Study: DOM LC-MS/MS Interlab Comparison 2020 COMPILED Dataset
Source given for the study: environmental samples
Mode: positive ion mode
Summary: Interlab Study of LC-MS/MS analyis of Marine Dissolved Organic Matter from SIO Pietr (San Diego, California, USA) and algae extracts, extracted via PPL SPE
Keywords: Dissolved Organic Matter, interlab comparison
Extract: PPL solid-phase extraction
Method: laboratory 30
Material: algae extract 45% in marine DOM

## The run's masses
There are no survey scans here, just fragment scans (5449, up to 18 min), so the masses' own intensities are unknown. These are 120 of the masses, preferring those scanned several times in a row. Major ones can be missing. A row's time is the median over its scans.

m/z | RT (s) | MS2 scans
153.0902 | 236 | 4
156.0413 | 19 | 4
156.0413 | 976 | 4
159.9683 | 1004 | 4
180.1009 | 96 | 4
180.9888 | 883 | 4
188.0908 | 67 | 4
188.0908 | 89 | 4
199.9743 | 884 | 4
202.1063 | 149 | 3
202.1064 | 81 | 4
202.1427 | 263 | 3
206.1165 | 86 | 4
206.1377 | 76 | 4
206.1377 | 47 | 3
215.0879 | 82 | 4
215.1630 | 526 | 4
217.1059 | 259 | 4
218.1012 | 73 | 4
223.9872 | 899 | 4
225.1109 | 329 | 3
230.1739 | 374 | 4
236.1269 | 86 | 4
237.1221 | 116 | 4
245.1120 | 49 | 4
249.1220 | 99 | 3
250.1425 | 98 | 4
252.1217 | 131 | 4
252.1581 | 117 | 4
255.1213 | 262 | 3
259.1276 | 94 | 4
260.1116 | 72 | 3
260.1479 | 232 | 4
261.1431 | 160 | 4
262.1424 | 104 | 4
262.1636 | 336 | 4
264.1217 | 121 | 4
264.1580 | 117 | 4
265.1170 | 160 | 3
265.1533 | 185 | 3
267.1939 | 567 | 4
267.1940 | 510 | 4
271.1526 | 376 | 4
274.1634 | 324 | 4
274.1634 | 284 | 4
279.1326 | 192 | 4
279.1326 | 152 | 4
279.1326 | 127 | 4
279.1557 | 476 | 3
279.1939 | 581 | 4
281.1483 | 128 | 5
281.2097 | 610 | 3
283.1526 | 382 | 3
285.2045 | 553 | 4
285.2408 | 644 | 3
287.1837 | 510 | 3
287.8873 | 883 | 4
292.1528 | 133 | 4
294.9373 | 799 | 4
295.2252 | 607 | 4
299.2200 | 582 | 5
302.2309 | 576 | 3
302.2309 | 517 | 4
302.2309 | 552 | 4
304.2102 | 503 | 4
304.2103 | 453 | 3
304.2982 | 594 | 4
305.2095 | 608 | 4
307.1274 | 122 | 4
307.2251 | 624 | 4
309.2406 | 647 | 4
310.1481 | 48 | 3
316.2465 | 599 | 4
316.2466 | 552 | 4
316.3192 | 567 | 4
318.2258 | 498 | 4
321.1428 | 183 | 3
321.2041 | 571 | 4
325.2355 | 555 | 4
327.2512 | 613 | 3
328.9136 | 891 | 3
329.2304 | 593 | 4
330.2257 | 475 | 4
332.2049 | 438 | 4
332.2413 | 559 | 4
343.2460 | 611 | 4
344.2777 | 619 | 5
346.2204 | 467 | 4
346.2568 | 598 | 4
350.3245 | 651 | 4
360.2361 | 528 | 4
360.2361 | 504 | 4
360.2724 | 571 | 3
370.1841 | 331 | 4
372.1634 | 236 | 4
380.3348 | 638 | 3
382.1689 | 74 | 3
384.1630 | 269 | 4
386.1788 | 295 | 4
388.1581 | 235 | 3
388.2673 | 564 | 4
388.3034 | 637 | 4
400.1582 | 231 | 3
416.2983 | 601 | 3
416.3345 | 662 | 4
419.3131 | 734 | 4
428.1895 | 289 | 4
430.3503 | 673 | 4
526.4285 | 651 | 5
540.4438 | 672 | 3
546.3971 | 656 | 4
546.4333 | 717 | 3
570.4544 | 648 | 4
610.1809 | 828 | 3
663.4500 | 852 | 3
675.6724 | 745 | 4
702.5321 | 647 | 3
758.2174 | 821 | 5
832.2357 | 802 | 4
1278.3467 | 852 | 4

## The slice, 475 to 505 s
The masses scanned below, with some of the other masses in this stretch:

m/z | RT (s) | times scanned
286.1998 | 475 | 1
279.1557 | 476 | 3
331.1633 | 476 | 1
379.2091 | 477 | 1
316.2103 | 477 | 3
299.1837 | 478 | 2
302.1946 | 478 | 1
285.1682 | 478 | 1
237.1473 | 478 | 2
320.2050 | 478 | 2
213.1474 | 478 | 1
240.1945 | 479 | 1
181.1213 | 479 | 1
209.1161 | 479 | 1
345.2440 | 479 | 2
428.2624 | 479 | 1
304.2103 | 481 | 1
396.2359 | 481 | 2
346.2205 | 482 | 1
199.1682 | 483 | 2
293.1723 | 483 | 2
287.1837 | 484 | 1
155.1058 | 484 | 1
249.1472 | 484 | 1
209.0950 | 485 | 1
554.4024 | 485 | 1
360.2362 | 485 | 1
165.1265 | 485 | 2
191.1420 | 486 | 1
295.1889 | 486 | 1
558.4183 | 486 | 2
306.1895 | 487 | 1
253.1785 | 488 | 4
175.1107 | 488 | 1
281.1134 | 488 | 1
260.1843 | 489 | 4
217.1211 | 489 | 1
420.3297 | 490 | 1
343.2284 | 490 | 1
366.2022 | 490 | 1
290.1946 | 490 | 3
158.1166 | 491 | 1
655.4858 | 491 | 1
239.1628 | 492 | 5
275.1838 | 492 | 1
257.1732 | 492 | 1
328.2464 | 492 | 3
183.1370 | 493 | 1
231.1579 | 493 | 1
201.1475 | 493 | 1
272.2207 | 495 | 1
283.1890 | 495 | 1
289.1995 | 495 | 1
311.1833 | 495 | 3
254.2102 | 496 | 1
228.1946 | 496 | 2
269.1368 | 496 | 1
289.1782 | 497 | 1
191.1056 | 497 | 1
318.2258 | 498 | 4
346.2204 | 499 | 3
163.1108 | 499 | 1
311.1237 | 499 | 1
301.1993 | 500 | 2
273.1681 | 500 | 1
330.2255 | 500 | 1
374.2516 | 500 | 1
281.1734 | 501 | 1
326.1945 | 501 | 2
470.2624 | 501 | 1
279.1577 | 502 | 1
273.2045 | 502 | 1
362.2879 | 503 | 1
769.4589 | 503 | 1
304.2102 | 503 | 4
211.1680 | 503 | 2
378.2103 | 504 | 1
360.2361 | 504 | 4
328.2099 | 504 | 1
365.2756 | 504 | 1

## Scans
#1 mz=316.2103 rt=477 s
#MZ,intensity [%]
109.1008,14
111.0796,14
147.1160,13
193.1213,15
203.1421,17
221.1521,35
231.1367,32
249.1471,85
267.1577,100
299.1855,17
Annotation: Ion formula C16H30NO5+; adduct and structure open.
Peaks: 267.1577 = C15H23O4+; 249.1471 = C15H21O3+; 231.1367 = C15H19O2+; 221.1521 = C14H21O2+; 203.1421 = C14H19O+; 147.1160 = C11H15+; 111.0796 = C7H11O+; 109.1008 = C8H13+

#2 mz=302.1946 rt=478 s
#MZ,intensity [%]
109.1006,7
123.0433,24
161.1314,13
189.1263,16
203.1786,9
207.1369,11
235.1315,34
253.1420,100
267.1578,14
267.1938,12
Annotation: Ion C15H28NO5+, likely [M+NH4]+ of C15H24O5; structure open.
Peaks: 267.1578 = C15H23O4+; 253.1420 = C14H21O4+; 235.1315 = C14H19O3+; 207.1369 = C13H19O2+; 189.1263 = C13H17O+; 161.1314 = C12H17+; 123.0433 = C7H7O2+; 109.1006 = C8H13+

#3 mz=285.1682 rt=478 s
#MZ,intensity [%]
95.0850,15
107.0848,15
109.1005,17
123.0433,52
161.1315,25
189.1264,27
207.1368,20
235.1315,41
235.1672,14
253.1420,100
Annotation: Ion C15H25O5+, likely [M+H]+ of C15H24O5; structure open.
Peaks: 253.1420 = C14H21O4+; 235.1315 = C14H19O3+; 207.1368 = C13H19O2+; 189.1264 = C13H17O+; 161.1315 = C12H17+; 123.0433 = C7H7O2+; 109.1005 = C8H13+; 107.0848 = C8H11+; 95.0850 = C7H11+

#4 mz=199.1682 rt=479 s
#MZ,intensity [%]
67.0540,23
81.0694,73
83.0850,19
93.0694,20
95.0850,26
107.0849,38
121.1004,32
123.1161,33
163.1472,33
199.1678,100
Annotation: Ion formula C12H23O2+; adduct and structure open.
Peaks: 199.1678 = precursor; 163.1472 = C12H19+; 123.1161 = C9H15+; 107.0849 = C8H11+; 95.0850 = C7H11+; 93.0694 = C7H9+; 83.0850 = C6H11+; 81.0694 = C6H9+; 67.0540 = C5H7+

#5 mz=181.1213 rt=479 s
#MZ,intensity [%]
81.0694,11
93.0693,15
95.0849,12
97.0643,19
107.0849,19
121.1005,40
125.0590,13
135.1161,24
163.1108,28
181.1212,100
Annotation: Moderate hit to Dihydroactinidiolide, C1=C2C(C)(C)CCCC2(C)OC1=O; C11H16O2 as [M+H]+. The formula is firmer than the structure. (Benzofurans).
Peaks: 181.1212 = precursor; 163.1108 = C11H15O+; 135.1161 = C10H15+; 125.0590 = C7H9O2+; 107.0849 = C8H11+; 97.0643 = C6H9O+; 95.0849 = C7H11+; 93.0693 = C7H9+; 81.0694 = C6H9+

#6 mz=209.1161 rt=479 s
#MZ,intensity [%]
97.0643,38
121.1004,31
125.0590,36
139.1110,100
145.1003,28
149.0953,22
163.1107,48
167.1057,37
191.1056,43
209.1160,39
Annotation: Ion formula C12H17O3+; adduct and structure open.
Peaks: 209.1160 = precursor; 191.1056 = C12H15O2+; 167.1057 = C10H15O2+; 163.1107 = C11H15O+; 149.0953 = C10H13O+; 145.1003 = C11H13+; 139.1110 = C9H15O+; 125.0590 = C7H9O2+; 97.0643 = C6H9O+

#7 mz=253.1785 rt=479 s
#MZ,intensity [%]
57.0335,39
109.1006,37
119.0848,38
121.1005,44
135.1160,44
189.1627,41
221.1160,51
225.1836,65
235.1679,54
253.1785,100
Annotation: Ion formula C15H25O3+; adduct and structure open.
Peaks: 253.1785 = precursor; 235.1679 = C15H23O2+; 225.1836 = C14H25O2+; 189.1627 = C14H21+; 135.1160 = C10H15+; 119.0848 = C9H11+; 109.1006 = C8H13+; 57.0335 = C3H5O+

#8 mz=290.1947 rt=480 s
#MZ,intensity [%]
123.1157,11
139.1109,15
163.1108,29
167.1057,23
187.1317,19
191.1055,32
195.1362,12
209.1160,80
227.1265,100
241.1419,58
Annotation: Ion C14H28NO5+, likely [M+NH4]+ of C14H24O5; structure open.
Peaks: 241.1419 = C13H21O4+; 227.1265 = C12H19O4+; 209.1160 = C12H17O3+; 195.1362 = C12H19O2+; 191.1055 = C12H15O2+; 187.1317 = C10H19O3+; 163.1108 = C11H15O+; 139.1109 = C9H15O+; 123.1157 = C9H15+

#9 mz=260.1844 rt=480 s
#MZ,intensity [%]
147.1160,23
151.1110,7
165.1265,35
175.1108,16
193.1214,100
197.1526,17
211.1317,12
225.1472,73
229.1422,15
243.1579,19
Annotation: Ion formula C13H26NO4+; adduct and structure open.
Peaks: 243.1579 = C13H23O4+; 229.1422 = C12H21O4+; 225.1472 = C13H21O3+; 211.1317 = C12H19O3+; 197.1526 = C12H21O2+; 193.1214 = C12H17O2+; 175.1108 = C12H15O+; 165.1265 = C11H17O+; 151.1110 = C10H15O+; 147.1160 = C11H15+

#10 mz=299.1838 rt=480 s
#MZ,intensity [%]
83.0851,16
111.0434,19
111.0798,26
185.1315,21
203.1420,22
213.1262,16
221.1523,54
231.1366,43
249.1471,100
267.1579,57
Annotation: Ion C16H27O5+, likely [M+H]+ of C16H26O5; structure open.
Peaks: 267.1579 = C15H23O4+; 249.1471 = C15H21O3+; 231.1366 = C15H19O2+; 221.1523 = C14H21O2+; 213.1262 = C15H17O+; 203.1420 = C14H19O+; 185.1315 = C14H17+; 111.0798 = C7H11O+; 111.0434 = C6H7O2+; 83.0851 = C6H11+

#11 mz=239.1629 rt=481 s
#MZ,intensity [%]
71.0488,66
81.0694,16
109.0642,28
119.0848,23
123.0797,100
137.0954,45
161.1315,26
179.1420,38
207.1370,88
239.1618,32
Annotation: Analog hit: Methyl jasmonate | CCC=CCC1C(=O)CCC1CC(=O)OC | [M+H]+ | delta +14.0157 | +CH2. That gives C14H22O3 ([M+H]+). The formula is firmer than the structure.
Peaks: 239.1618 = precursor; 207.1370 = C13H19O2+; 179.1420 = C12H19O+; 161.1315 = C12H17+; 137.0954 = C9H13O+; 123.0797 = C8H11O+; 119.0848 = C9H11+; 109.0642 = C7H9O+; 81.0694 = C6H9+; 71.0488 = C4H7O+

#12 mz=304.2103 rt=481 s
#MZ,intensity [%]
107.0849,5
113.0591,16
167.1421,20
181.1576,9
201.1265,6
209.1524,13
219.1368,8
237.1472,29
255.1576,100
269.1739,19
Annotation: Ion formula C15H30NO5+; adduct and structure open.
Peaks: 269.1739 = C15H25O4+; 255.1576 = C14H23O4+; 237.1472 = C14H21O3+; 219.1368 = C14H19O2+; 209.1524 = C13H21O2+; 201.1265 = C14H17O+; 181.1576 = C12H21O+; 167.1421 = C11H19O+; 113.0591 = C6H9O2+; 107.0849 = C8H11+

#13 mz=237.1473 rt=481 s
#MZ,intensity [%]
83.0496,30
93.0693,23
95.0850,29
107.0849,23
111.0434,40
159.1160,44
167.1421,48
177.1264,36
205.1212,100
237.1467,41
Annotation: Ion formula C14H21O3+; adduct and structure open.
Peaks: 237.1467 = precursor; 205.1212 = C13H17O2+; 177.1264 = C12H17O+; 167.1421 = C11H19O+; 159.1160 = C12H15+; 111.0434 = C6H7O2+; 107.0849 = C8H11+; 95.0850 = C7H11+; 93.0693 = C7H9+; 83.0496 = C5H7O+

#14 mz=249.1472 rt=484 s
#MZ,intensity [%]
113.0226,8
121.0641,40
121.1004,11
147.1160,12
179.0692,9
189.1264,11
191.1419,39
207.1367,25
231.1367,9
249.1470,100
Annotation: Ion formula C15H21O3+; adduct and structure open.
Peaks: 249.1470 = precursor; 231.1367 = C15H19O2+; 207.1367 = C13H19O2+; 191.1419 = C13H19O+; 189.1264 = C13H17O+; 179.0692 = C10H11O3+; 147.1160 = C11H15+; 121.0641 = C8H9O+; 113.0226 = C5H5O3+

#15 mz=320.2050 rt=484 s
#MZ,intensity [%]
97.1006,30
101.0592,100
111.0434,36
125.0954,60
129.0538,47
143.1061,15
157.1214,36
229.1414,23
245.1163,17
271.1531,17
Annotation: Ion C15H30NO6+, likely [M+NH4]+ of C15H26O6; structure open.
Peaks: 271.1531 = C14H23O5+; 229.1414 = C12H21O4+; 157.1214 = C9H17O2+; 143.1061 = C8H15O2+; 129.0538 = C6H9O3+; 125.0954 = C8H13O+; 111.0434 = C6H7O2+; 101.0592 = C5H9O2+; 97.1006 = C7H13+

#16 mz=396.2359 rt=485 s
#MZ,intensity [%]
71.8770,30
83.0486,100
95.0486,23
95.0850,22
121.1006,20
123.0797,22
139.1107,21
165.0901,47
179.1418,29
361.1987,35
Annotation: Ion formula C21H34NO6+; adduct and structure open.
Peaks: 361.1987 = C21H29O5+; 179.1418 = C12H19O+; 165.0901 = C10H13O2+; 139.1107 = C9H15O+; 123.0797 = C8H11O+; 95.0850 = C7H11+; 95.0486 = C6H7O+; 83.0486 = C5H7O+

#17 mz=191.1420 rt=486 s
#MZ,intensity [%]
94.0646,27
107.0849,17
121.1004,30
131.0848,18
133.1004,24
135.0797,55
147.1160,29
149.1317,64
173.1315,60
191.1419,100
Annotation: Ion formula C13H19O+; adduct and structure open.
Peaks: 191.1419 = precursor; 173.1315 = C13H17+; 149.1317 = C11H17+; 147.1160 = C11H15+; 135.0797 = C9H11O+; 133.1004 = C10H13+; 131.0848 = C10H11+; 107.0849 = C8H11+

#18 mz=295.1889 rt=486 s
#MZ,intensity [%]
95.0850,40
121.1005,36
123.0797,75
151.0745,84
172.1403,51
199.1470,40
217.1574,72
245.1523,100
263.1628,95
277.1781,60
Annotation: Ion C17H27O4+, likely [M+H]+ of C17H26O4; structure open.
Peaks: 277.1781 = C17H25O3+; 263.1628 = C16H23O3+; 245.1523 = C16H21O2+; 217.1574 = C15H21O+; 199.1470 = C15H19+; 151.0745 = C9H11O2+; 123.0797 = C8H11O+; 95.0850 = C7H11+

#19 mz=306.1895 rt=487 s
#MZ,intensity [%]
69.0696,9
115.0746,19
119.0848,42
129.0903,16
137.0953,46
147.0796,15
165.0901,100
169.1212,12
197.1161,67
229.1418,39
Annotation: Ion C14H28NO6+, likely [M+NH4]+ of C14H24O6; structure open.
Peaks: 229.1418 = C12H21O4+; 197.1161 = C11H17O3+; 169.1212 = C10H17O2+; 165.0901 = C10H13O2+; 147.0796 = C10H11O+; 137.0953 = C9H13O+; 129.0903 = C7H13O2+; 119.0848 = C9H11+; 115.0746 = C6H11O2+; 69.0696 = C5H9+

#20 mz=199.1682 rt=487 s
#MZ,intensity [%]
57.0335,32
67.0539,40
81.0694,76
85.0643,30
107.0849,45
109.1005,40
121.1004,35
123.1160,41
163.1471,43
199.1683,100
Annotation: Ion formula C12H23O2+; adduct and structure open.
Peaks: 199.1683 = precursor; 163.1471 = C12H19+; 123.1160 = C9H15+; 109.1005 = C8H13+; 107.0849 = C8H11+; 85.0643 = C5H9O+; 81.0694 = C6H9+; 67.0539 = C5H7+; 57.0335 = C3H5O+

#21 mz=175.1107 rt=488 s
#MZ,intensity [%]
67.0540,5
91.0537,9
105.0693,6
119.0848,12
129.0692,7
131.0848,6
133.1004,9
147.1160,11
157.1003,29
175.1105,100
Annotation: Ion formula C12H15O+; adduct and structure open. May be an in-source fragment.
Peaks: 175.1105 = precursor; 157.1003 = C12H13+; 147.1160 = C11H15+; 133.1004 = C10H13+; 131.0848 = C10H11+; 129.0692 = C10H9+; 119.0848 = C9H11+; 105.0693 = C8H9+; 91.0537 = C7H7+; 67.0540 = C5H7+

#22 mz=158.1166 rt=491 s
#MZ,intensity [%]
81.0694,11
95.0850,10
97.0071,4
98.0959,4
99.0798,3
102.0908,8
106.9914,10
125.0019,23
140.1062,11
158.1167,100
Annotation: Ion formula C8H16NO2+; adduct and structure open.
Peaks: 158.1167 = precursor; 140.1062 = C8H14NO+; 102.0908 = C5H12NO+; 99.0798 = C6H11O+; 98.0959 = C6H12N+; 95.0850 = C7H11+; 81.0694 = C6H9+

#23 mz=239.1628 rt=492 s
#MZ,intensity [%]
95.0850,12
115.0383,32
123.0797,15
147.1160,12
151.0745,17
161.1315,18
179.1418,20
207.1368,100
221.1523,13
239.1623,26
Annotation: Level 3: related to the [M+H]+ ion of Methyl jasmonate, CCC=CCC1C(=O)CCC1CC(=O)OC, with +CH2 (+14.0157 Da). Formula C14H22O3, [M+H]+. Most simply one more CH2 (methylated form or homolog), position undetermined. Treat the relationship as a lead only.
Peaks: 239.1623 = precursor; 221.1523 = C14H21O2+; 207.1368 = C13H19O2+; 179.1418 = C12H19O+; 161.1315 = C12H17+; 151.0745 = C9H11O2+; 147.1160 = C11H15+; 123.0797 = C8H11O+; 95.0850 = C7H11+

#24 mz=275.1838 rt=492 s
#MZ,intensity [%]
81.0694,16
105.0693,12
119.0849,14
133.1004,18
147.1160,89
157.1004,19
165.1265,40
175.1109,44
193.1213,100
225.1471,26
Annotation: Ion C14H27O5+, likely [M+H]+ of C14H26O5; structure open. Class: Fatty Acyls.
Chance of each structure for C14H26O5 [M+H]+: dimethyl 3-hydroxydodecanedioate, COC(=O)CCCCCCCCC(O)CC(=O)OC (0.11); other (0.89)
Peaks: 225.1471 = C13H21O3+; 193.1213 = C12H17O2+; 175.1109 = C12H15O+; 165.1265 = C11H17O+; 157.1004 = C12H13+; 147.1160 = C11H15+; 133.1004 = C10H13+; 119.0849 = C9H11+; 105.0693 = C8H9+; 81.0694 = C6H9+

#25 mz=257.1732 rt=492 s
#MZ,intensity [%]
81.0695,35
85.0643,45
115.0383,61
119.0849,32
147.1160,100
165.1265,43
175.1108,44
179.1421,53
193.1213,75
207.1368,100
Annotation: Ion formula C14H25O4+; adduct and structure open. May be an in-source fragment.
Peaks: 207.1368 = C13H19O2+; 193.1213 = C12H17O2+; 179.1421 = C12H19O+; 175.1108 = C12H15O+; 165.1265 = C11H17O+; 147.1160 = C11H15+; 119.0849 = C9H11+; 115.0383 = C5H7O3+; 85.0643 = C5H9O+; 81.0695 = C6H9+

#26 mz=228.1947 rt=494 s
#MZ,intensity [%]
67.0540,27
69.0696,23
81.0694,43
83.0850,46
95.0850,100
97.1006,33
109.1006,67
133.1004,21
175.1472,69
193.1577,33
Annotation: Ion formula C13H26NO2+; adduct and structure open.
Peaks: 193.1577 = C13H21O+; 175.1472 = C13H19+; 133.1004 = C10H13+; 109.1006 = C8H13+; 97.1006 = C7H13+; 95.0850 = C7H11+; 83.0850 = C6H11+; 81.0694 = C6H9+; 69.0696 = C5H9+; 67.0540 = C5H7+

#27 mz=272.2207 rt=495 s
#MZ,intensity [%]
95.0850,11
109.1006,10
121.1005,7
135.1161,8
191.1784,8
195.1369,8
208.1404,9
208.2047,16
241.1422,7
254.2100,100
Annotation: Ion C15H30NO3+, likely [M+H]+ of C15H29NO3; structure open.
Chance of each structure for C15H29NO3 [M+H]+: 15-amino-15-oxopentadecanoic acid, NC(=O)CCCCCCCCCCCCCC(=O)O (in silico) (0.16); other (0.84)
Peaks: 254.2100 = C15H28NO2+; 208.2047 = C14H26N+; 195.1369 = C12H19O2+; 191.1784 = C14H23+; 135.1161 = C10H15+; 109.1006 = C8H13+; 95.0850 = C7H11+

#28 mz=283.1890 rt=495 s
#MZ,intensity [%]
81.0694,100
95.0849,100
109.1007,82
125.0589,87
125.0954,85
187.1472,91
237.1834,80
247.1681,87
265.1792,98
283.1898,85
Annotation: Ion formula C16H27O4+; adduct and structure open.
Peaks: 283.1898 = precursor; 265.1792 = C16H25O3+; 247.1681 = C16H23O2+; 237.1834 = C15H25O2+; 187.1472 = C14H19+; 125.0954 = C8H13O+; 125.0589 = C7H9O2+; 109.1007 = C8H13+; 95.0849 = C7H11+; 81.0694 = C6H9+

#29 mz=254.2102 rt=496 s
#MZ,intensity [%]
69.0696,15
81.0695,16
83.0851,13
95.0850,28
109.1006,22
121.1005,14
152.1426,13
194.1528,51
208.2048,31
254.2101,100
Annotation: Comes out with scan 27, and together they fit one molecule, C15H29NO3, as [M+H]+ there and [M+H-H2O]+ here. That would make the ion C15H28NO2+.
Peaks: 254.2101 = precursor; 208.2048 = C14H26N+; 194.1528 = C12H20NO+; 152.1426 = C10H18N+; 109.1006 = C8H13+; 95.0850 = C7H11+; 83.0851 = C6H11+; 81.0695 = C6H9+; 69.0696 = C5H9+

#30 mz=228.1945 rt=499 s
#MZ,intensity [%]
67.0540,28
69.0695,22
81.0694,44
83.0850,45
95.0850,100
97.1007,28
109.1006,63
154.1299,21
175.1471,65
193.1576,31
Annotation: Ion formula C13H26NO2+; adduct and structure open. Class: Fatty Acyls.
Peaks: 193.1576 = C13H21O+; 175.1471 = C13H19+; 109.1006 = C8H13+; 97.1007 = C7H13+; 95.0850 = C7H11+; 83.0850 = C6H11+; 81.0694 = C6H9+; 69.0695 = C5H9+; 67.0540 = C5H7+

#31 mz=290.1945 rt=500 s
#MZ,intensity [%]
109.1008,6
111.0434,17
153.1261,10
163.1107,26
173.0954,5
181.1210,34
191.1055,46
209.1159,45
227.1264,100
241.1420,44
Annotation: Ion C14H28NO5+, likely [M+NH4]+ of C14H24O5; structure open.
Peaks: 241.1420 = C13H21O4+; 227.1264 = C12H19O4+; 209.1159 = C12H17O3+; 191.1055 = C12H15O2+; 181.1210 = C11H17O2+; 173.0954 = C12H13O+; 163.1107 = C11H15O+; 153.1261 = C10H17O+; 111.0434 = C6H7O2+; 109.1008 = C8H13+

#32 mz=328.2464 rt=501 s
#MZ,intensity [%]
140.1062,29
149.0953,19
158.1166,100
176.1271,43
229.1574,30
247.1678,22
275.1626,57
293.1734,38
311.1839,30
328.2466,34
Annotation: [M+H]+ of C18H33NO4; probably CC(C)CC1NC(=O)CCCCCCCC(C)OC(=O)CC1O or a near isomer.
Peaks: 328.2466 = precursor; 247.1678 = C16H23O2+; 229.1574 = C16H21O+; 176.1271 = C8H18NO3+; 158.1166 = C8H16NO2+; 149.0953 = C10H13O+; 140.1062 = C8H14NO+

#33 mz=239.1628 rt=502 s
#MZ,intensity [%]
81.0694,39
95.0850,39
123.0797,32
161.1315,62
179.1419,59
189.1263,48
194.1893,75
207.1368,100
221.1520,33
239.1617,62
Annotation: Ion formula C14H23O3+; adduct and structure open.
Peaks: 239.1617 = precursor; 221.1520 = C14H21O2+; 207.1368 = C13H19O2+; 189.1263 = C13H17O+; 179.1419 = C12H19O+; 161.1315 = C12H17+; 123.0797 = C8H11O+; 95.0850 = C7H11+; 81.0694 = C6H9+

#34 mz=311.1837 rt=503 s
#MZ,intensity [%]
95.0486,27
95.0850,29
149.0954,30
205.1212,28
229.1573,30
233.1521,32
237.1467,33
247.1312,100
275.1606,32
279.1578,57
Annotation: Ion formula C17H27O5+; adduct and structure open.
Peaks: 279.1578 = C16H23O4+; 247.1312 = C15H19O3+; 237.1467 = C14H21O3+; 233.1521 = C15H21O2+; 229.1573 = C16H21O+; 205.1212 = C13H17O2+; 149.0954 = C10H13O+; 95.0850 = C7H11+; 95.0486 = C6H7O+

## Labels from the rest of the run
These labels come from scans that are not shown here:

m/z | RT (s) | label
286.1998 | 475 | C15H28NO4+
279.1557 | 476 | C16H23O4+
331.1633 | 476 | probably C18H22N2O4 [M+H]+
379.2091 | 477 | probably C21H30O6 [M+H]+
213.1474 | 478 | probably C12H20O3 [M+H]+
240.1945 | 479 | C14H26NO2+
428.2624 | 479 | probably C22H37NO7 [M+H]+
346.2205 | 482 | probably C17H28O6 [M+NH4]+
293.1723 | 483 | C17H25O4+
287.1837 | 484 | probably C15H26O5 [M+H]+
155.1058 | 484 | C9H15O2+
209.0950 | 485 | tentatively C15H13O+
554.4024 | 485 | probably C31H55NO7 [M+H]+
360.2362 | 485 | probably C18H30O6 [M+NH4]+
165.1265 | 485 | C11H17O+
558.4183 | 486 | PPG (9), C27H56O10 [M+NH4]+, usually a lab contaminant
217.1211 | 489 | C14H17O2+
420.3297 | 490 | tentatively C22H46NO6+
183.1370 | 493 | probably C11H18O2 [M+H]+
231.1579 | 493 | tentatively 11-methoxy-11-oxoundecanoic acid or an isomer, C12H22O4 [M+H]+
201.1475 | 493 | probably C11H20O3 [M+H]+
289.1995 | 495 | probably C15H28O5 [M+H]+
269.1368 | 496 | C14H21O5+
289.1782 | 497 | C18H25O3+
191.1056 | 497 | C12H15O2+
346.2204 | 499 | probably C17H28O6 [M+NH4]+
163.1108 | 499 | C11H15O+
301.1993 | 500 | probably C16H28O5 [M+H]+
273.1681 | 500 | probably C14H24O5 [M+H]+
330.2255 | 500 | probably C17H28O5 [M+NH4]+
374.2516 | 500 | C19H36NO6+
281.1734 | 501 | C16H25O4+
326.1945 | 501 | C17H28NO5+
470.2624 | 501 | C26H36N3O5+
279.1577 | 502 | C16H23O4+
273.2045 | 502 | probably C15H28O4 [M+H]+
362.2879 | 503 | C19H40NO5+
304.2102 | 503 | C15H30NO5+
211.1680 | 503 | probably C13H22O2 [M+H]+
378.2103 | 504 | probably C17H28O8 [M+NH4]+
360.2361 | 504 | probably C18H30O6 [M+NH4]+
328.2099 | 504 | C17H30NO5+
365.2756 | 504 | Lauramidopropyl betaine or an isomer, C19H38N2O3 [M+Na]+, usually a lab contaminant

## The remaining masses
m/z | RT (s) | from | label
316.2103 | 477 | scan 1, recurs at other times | C16H30NO5+ (perhaps background, or a peak's tail)
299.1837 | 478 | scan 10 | probably C16H26O5 [M+H]+
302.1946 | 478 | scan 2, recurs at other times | probably C15H24O5 [M+NH4]+ (perhaps background, or a peak's tail)
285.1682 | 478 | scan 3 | probably C15H24O5 [M+H]+
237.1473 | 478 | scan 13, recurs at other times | C14H21O3+ (perhaps background, or a peak's tail)
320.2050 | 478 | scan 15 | probably C15H26O6 [M+NH4]+
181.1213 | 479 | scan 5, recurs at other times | tentatively Dihydroactinidiolide or an isomer, C11H16O2 [M+H]+ (perhaps background, or a peak's tail)
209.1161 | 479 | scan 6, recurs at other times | C12H17O3+ (perhaps background, or a peak's tail)
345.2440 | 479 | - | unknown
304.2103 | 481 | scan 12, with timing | probably [M+NH4]+ of the molecule that gives 287.1837 (C15H26O5)
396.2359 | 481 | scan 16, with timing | probably [M+NH4]+ of the molecule that gives 379.2091 (C21H30O6)
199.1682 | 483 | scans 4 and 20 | C12H23O2+
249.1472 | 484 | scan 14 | C15H21O3+
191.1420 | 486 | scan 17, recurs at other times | C13H19O+ (perhaps background, or a peak's tail)
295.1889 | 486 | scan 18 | probably C17H26O4 [M+H]+
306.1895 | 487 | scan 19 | probably C14H24O6 [M+NH4]+
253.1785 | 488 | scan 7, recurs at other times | C15H25O3+ (perhaps background, or a peak's tail)
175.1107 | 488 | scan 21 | C12H15O+
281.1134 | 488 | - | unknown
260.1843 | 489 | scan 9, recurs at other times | C13H26NO4+ (perhaps background, or a peak's tail)
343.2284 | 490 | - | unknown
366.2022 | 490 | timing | probably [M+K]+ of the molecule that gives 328.2464 (likely CC(C)CC1NC(=O)CCCCCCCC(C)OC(=O)CC1O or an isomer)
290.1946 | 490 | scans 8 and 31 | probably C14H24O5 [M+NH4]+
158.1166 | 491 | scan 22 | C8H16NO2+
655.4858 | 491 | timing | probably [2M+H]+ of the molecule that gives 328.2464 (likely CC(C)CC1NC(=O)CCCCCCCC(C)OC(=O)CC1O or an isomer)
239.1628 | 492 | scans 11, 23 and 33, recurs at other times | probably C14H22O3 [M+H]+ (perhaps background, or a peak's tail)
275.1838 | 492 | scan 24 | probably C14H26O5 [M+H]+
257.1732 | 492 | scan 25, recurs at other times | C14H25O4+ (perhaps background, or a peak's tail)
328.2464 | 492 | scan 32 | likely CC(C)CC1NC(=O)CCCCCCCC(C)OC(=O)CC1O or an isomer, C18H33NO4 [M+H]+
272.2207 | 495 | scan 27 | probably C15H29NO3 [M+H]+
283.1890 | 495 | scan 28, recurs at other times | C16H27O4+ (perhaps background, or a peak's tail)
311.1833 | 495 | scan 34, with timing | probably [M+H-H2O]+ of the molecule that gives 346.2204 (C17H28O6)
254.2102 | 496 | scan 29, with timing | probably [M+H-H2O]+ of the molecule that gives 272.2207 (C15H29NO3)
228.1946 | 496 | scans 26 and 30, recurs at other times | C13H26NO2+ (perhaps background, or a peak's tail)
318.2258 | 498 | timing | probably [M+NH4]+ of the molecule that gives 301.1993 (C16H28O5)
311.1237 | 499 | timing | probably [M+K]+ of the molecule that gives 273.1681 (C14H24O5)
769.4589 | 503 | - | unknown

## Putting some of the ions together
- At 477 s, 2 masses probably come from one molecule, C21H30O6: 379.2091 [M+H]+ and 396.2359 [M+NH4]+.
- At 484 s, 2 masses probably come from one molecule, C15H26O5: 287.1837 [M+H]+ and 304.2103 [M+NH4]+.
- At 492 s, 3 masses probably come from one molecule, likely CC(C)CC1NC(=O)CCCCCCCC(C)OC(=O)CC1O or an isomer (C18H33NO4): 328.2464 [M+H]+, 366.2022 [M+K]+ and 655.4858 [2M+H]+.
- At 495 s, 2 masses probably come from one molecule, C15H29NO3: 272.2207 [M+H]+ and 254.2102 [M+H-H2O]+.
- At 499 s, 2 masses probably come from one molecule, C17H28O6: 346.2204 [M+NH4]+ and 311.1833 [M+H-H2O]+.
- At 500 s, 2 masses probably come from one molecule, C16H28O5: 301.1993 [M+H]+ and 318.2258 [M+NH4]+.
- At 500 s, 2 masses probably come from one molecule, C14H24O5: 273.1681 [M+H]+ and 311.1237 [M+K]+.